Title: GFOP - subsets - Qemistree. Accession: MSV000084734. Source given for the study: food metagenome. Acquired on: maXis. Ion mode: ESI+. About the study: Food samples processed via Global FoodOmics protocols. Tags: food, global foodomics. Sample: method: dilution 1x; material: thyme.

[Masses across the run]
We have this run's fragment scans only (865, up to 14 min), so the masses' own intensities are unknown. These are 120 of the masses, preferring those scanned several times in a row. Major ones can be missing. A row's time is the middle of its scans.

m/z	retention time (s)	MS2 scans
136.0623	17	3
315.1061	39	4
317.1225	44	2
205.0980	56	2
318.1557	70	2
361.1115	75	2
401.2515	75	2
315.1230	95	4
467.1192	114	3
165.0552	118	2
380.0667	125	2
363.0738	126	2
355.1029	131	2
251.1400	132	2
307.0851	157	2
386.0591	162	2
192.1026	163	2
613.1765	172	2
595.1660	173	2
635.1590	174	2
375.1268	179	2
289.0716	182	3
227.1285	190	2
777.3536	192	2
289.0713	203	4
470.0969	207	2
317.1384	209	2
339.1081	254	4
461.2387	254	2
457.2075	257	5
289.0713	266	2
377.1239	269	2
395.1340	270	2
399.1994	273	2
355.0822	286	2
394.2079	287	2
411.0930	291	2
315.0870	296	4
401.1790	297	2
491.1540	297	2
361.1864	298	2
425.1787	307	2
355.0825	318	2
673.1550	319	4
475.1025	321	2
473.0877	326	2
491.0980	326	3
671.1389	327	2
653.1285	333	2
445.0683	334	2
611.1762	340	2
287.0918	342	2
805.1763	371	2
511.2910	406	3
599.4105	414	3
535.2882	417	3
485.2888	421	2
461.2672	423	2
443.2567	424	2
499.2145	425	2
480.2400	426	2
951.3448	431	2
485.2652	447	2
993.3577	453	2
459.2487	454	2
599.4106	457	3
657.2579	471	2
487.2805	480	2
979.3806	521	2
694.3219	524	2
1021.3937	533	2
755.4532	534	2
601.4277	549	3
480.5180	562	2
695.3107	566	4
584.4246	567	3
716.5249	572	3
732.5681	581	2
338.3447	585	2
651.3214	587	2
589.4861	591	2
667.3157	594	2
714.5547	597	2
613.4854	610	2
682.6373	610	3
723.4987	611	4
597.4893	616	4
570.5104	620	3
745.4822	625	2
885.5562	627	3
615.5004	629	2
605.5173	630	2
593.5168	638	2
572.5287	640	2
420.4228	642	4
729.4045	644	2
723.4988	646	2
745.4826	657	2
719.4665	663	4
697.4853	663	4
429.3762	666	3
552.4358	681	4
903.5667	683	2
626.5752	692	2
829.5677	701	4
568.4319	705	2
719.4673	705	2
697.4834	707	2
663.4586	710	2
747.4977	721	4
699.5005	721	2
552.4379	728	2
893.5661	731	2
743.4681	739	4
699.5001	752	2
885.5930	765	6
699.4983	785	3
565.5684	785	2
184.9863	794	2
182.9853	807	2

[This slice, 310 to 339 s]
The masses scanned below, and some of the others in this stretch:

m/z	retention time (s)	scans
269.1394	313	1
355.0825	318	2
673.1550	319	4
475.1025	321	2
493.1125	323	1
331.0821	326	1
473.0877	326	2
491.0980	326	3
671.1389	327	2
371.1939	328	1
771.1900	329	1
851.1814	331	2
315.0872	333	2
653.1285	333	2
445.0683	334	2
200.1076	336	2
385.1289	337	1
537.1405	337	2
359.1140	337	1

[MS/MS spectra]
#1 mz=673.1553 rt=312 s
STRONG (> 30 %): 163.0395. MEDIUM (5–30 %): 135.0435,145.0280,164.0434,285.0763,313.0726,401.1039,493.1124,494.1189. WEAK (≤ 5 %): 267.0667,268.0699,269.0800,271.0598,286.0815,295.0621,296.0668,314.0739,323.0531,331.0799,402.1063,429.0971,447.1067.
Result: Ion C35H29O14+, likely [M+H]+ of C35H28O14; structure open. (p = 0.92).
Ranked candidates for C35H28O14 [M+H]+: 0.11 O=C(C=Cc1ccc(O)c(O)c1)OC(Cc1ccc(O)c2c1C(C(=O)OC=Cc1ccc(O)c(O)c1)C(c1ccc(O)c(O)c1)O2)C(=O)O (in silico); 0.89 none of these
Peak formulas, by exact mass: 145.0280 = C9H5O2+; 163.0395 = C9H7O3+; 285.0763 = C16H13O5+; 313.0726 = C17H13O6+; 401.1039 = C24H17O6+; 447.1067 = C25H19O8+; 493.1124 = C26H21O10+

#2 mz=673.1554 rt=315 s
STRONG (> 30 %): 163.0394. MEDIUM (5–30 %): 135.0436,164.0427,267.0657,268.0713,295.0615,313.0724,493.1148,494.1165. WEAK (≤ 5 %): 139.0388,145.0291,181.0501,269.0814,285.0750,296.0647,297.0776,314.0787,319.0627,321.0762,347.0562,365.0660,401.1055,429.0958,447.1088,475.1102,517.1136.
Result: Ion C35H29O14+, likely [M+H]+ of C35H28O14; structure open. This scan alone may not settle the call. (p = 0.85).
Peak formulas, by exact mass: 135.0436 = C8H7O2+; 139.0388 = C7H7O3+; 163.0394 = C9H7O3+; 181.0501 = C9H9O4+; 267.0657 = C16H11O4+; 295.0615 = C17H11O5+; 313.0724 = C17H13O6+; 493.1148 = C26H21O10+

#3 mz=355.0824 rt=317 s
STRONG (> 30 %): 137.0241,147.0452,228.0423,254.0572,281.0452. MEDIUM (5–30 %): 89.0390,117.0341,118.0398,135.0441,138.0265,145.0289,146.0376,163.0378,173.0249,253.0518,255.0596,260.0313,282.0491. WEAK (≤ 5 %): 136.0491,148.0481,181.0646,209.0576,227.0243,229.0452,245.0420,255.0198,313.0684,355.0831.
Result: Best ion formula, uncertain: C19H15O7+. (p = 0.67).
Peak formulas, by exact mass: 89.0390 = C7H5+; 117.0341 = C8H5O+; 135.0441 = C8H7O2+; 137.0241 = C7H5O3+; 145.0289 = C9H5O2+; 147.0452 = C9H7O2+; 181.0646 = C13H9O+; 228.0423 = C13H8O4+•; 253.0518 = C15H9O4+; 254.0572 = C15H10O4+•; 281.0452 = C16H9O5+ (C3H6O2 lost); 355.0831 = C19H15O7+ (precursor)

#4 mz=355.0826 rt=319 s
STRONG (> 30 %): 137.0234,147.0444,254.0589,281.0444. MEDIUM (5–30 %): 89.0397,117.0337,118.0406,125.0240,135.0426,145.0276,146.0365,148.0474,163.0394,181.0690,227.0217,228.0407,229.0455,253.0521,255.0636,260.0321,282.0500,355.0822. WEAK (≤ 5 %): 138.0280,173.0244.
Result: Best ion formula, uncertain: C19H15O7+. (p = 0.67).
Peak formulas, by exact mass: 89.0397 = C7H5+; 117.0337 = C8H5O+; 125.0240 = C6H5O3+; 137.0234 = C7H5O3+; 147.0444 = C9H7O2+; 163.0394 = C9H7O3+; 253.0521 = C15H9O4+; 254.0589 = C15H10O4+•; 281.0444 = C16H9O5+ (C3H6O2 lost); 355.0822 = C19H15O7+ (precursor)

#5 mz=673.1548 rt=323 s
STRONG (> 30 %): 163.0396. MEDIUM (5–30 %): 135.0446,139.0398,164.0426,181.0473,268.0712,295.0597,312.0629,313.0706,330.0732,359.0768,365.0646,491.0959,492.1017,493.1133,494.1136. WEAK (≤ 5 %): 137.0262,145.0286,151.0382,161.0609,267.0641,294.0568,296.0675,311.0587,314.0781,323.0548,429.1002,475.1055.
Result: Ion C35H29O14+, likely [M+H]+ of C35H28O14; structure open. This scan alone may not settle the call. (p = 0.75).
Peak formulas, by exact mass: 135.0446 = C8H7O2+; 139.0398 = C7H7O3+; 163.0396 = C9H7O3+; 295.0597 = C17H11O5+; 312.0629 = C17H12O6+•; 313.0706 = C17H13O6+; 323.0548 = C18H11O6+; 330.0732 = C17H14O7+•; 359.0768 = C18H15O8+; 429.1002 = C25H17O7+; 475.1055 = C26H19O9+; 493.1133 = C26H21O10+

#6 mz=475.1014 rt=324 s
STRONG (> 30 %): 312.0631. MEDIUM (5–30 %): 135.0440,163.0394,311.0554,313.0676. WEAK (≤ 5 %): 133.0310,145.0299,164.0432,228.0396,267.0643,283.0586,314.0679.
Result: Best ion formula, uncertain: C26H19O9+. This scan alone may not settle the call. (p = 0.68).
Peak formulas, by exact mass: 135.0440 = C8H7O2+; 163.0394 = C9H7O3+; 311.0554 = C17H11O6+; 312.0631 = C17H12O6+•

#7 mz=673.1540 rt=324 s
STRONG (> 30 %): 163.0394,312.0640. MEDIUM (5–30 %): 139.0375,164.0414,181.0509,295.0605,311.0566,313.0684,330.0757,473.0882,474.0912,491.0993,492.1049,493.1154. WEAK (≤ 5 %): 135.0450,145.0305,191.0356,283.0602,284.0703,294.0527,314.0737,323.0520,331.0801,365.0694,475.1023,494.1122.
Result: Best ion formula, uncertain: C35H29O14+. This scan alone may not settle the call. (p = 0.72).
Peak formulas, by exact mass: 135.0450 = C8H7O2+; 163.0394 = C9H7O3+; 181.0509 = C9H9O4+; 295.0605 = C17H11O5+; 311.0566 = C17H11O6+; 312.0640 = C17H12O6+•; 330.0757 = C17H14O7+•; 473.0882 = C26H17O9+; 491.0993 = C26H19O10+; 493.1154 = C26H21O10+

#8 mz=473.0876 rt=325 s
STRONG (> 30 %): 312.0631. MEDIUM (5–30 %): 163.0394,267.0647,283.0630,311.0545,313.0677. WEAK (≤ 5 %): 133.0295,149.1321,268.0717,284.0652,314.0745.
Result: Tentative formulas, best first: C18H21N2O11S+ 0.14.

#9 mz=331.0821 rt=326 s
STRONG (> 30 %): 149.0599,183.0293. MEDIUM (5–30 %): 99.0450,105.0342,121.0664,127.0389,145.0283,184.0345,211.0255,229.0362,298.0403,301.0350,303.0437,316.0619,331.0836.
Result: Ion formula C17H15O7+; adduct and structure open. (p = 0.98).
Peak formulas, by exact mass: 99.0450 = C5H7O2+; 105.0342 = C7H5O+; 127.0389 = C6H7O3+; 145.0283 = C9H5O2+; 149.0599 = C9H9O2+; 183.0293 = C8H7O5+; 211.0255 = C9H7O6+; 229.0362 = C9H9O7+; 301.0350 = C15H9O7+ (C2H6 lost); 331.0836 = C17H15O7+ (precursor)

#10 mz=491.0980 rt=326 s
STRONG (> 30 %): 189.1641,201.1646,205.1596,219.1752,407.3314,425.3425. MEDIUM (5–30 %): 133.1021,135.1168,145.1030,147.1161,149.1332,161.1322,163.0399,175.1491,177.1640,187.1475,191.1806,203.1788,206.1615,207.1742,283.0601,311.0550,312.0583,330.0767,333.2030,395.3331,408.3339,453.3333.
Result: By mass alone: 149.1332 C11H17+, 135.1168 C10H15+, 133.1021 C10H13+.

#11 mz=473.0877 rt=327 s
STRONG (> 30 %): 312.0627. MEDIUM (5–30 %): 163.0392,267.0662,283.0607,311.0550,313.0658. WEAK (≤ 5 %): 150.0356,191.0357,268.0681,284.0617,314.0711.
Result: Tentative formulas, best first: C18H21N2O11S+ 0.32.

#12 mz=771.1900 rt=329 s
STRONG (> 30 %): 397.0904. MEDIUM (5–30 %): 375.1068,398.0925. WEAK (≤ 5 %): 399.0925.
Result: Ion formula C38H36NaO16+; adduct and structure open. (p = 0.97).
Peak formulas, by exact mass: 397.0904 = C19H18NaO8+

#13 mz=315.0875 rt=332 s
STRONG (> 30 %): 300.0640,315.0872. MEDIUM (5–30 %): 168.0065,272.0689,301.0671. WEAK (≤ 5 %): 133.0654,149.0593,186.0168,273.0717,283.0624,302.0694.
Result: [M+H]+ of C17H14O6: Pectolinarigenin, COc1ccc(-c2cc(=O)c3c(O)c(OC)c(O)cc3o2)cc1, or an isomer much like it. (p = 0.94). Likely class: Flavonoids.
Ranked candidates for C17H14O6 [M+H]+: 0.47 Pectolinarigenin, COc1ccc(-c2cc(=O)c3c(O)c(OC)c(O)cc3o2)cc1; 0.07 ladanein, COc1ccc(-c2cc(=O)c3c(O)c(O)c(OC)cc3o2)cc1; 0.46 none of these
Peak formulas, by exact mass: 149.0593 = C9H9O2+; 168.0065 = C7H4O5+•; 272.0689 = C15H12O5+•; 300.0640 = C16H12O6+•; 315.0872 = C17H15O6+ (precursor)

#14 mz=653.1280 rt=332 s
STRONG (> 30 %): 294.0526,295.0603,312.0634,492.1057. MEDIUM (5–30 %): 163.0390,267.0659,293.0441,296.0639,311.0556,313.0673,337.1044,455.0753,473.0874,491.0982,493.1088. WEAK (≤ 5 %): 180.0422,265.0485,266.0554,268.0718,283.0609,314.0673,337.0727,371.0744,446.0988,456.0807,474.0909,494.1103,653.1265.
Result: Tentative formulas, best first: C28H30O16P+ 0.21.

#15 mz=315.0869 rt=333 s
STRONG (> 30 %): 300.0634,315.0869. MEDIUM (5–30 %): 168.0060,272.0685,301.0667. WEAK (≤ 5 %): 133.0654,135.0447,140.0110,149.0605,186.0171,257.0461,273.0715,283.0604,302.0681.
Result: [M+H]+ of C17H14O6: Pectolinarigenin, COc1ccc(-c2cc(=O)c3c(O)c(OC)c(O)cc3o2)cc1, or an isomer much like it. (p = 0.93). Likely class: Flavonoids.
Ranked candidates for C17H14O6 [M+H]+: 0.47 Pectolinarigenin, COc1ccc(-c2cc(=O)c3c(O)c(OC)c(O)cc3o2)cc1; 0.07 ladanein, COc1ccc(-c2cc(=O)c3c(O)c(O)c(OC)cc3o2)cc1; 0.46 none of these
Peak formulas, by exact mass: 168.0060 = C7H4O5+•; 272.0685 = C15H12O5+•; 300.0634 = C16H12O6+•; 315.0869 = C17H15O6+ (precursor)

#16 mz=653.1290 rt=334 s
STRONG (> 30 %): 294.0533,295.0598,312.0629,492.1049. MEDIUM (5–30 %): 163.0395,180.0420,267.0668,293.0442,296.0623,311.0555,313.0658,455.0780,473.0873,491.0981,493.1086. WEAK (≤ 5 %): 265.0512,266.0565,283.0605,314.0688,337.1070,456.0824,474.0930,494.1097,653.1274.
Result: Tentative formulas, best first: C35H25O13+ 0.18.

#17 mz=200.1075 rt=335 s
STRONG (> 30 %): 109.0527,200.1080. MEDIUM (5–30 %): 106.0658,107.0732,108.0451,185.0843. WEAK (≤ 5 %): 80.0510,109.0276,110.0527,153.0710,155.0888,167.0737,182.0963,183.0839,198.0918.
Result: Ion C13H14NO+, likely [M+H]+ of C13H13NO; structure open. (p = 0.99). Likely class: Benzene and substituted derivatives.
Peak formulas, by exact mass: 106.0658 = C7H8N+ (C6H6O lost); 107.0732 = C7H9N+•; 108.0451 = C6H6NO+ (C7H8 lost); 109.0527 = C6H7NO+•; 185.0843 = C12H11NO+•; 200.1080 = C13H14NO+ (precursor)

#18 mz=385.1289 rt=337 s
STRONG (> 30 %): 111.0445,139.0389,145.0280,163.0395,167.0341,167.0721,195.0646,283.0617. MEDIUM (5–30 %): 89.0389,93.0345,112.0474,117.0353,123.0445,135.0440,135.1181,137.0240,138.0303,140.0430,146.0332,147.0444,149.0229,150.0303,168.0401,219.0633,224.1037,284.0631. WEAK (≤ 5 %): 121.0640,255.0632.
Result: Best ion formula, uncertain: C21H21O7+. (p = 0.65).
Peak formulas, by exact mass: 89.0389 = C7H5+; 93.0345 = C6H5O+; 111.0445 = C6H7O2+; 123.0445 = C7H7O2+; 135.0440 = C8H7O2+; 135.1181 = C10H15+; 137.0240 = C7H5O3+; 139.0389 = C7H7O3+; 147.0444 = C9H7O2+; 163.0395 = C9H7O3+; 167.0341 = C8H7O4+; 283.0617 = C16H11O5+

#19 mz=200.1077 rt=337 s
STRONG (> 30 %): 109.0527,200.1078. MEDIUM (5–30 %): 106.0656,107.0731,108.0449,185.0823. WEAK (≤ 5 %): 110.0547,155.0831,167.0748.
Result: [M+H]+ of C13H13NO; a weak lead is 3-(4-methylanilino)phenol, Cc1ccc(Nc2cccc(O)c2)cc1 or something close to it. (p = 0.51). Likely class: Benzene and substituted derivatives.
Peak formulas, by exact mass: 106.0656 = C7H8N+ (C6H6O lost); 107.0731 = C7H9N+•; 108.0449 = C6H6NO+ (C7H8 lost); 109.0527 = C6H7NO+•; 200.1078 = C13H14NO+ (precursor)

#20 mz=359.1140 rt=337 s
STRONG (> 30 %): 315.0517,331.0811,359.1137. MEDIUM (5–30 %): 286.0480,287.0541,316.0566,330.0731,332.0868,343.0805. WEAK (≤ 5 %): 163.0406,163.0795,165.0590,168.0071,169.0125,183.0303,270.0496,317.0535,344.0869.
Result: Ion C19H19O7+, likely [M+H]+ of C19H18O7; structure open. (p = 0.88).
Ranked candidates for C19H18O7 [M+H]+: 0.17 CCOc1c(-c2ccc(O)c(OC)c2)oc2cc(OC)cc(O)c2c1=O; 0.17 CCOc1cc(O)c2c(=O)c(OC)c(-c3ccc(O)c(OC)c3)oc2c1; 0.14 CCOc1cc(O)c2c(=O)c(OC)c(-c3ccc(OC)c(O)c3)oc2c1; 0.52 none of these
Peak formulas, by exact mass: 163.0406 = C9H7O3+; 183.0303 = C8H7O5+; 315.0517 = C16H11O7+ (C3H8 lost); 330.0731 = C17H14O7+•; 331.0811 = C17H15O7+ (C2H4 lost); 343.0805 = C18H15O7+ (CH4 lost); 359.1137 = C19H19O7+ (precursor)

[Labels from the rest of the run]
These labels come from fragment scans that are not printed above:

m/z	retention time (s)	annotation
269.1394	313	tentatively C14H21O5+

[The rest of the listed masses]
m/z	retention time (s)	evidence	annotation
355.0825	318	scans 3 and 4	tentatively C19H15O7+
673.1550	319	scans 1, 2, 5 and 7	probably C35H28O14 [M+H]+
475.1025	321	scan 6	tentatively C26H19O9+
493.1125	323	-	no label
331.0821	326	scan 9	C17H15O7+
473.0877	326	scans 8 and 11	no label
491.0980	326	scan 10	no label
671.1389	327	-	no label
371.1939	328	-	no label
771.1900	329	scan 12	C38H36NaO16+
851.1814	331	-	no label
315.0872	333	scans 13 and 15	Pectolinarigenin or an isomer, C17H14O6 [M+H]+
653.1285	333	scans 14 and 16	no label
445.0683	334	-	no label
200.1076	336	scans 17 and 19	tentatively 3-(4-methylanilino)phenol or an isomer, C13H13NO [M+H]+
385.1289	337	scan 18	tentatively C21H21O7+
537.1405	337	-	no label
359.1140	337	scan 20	probably C19H18O7 [M+H]+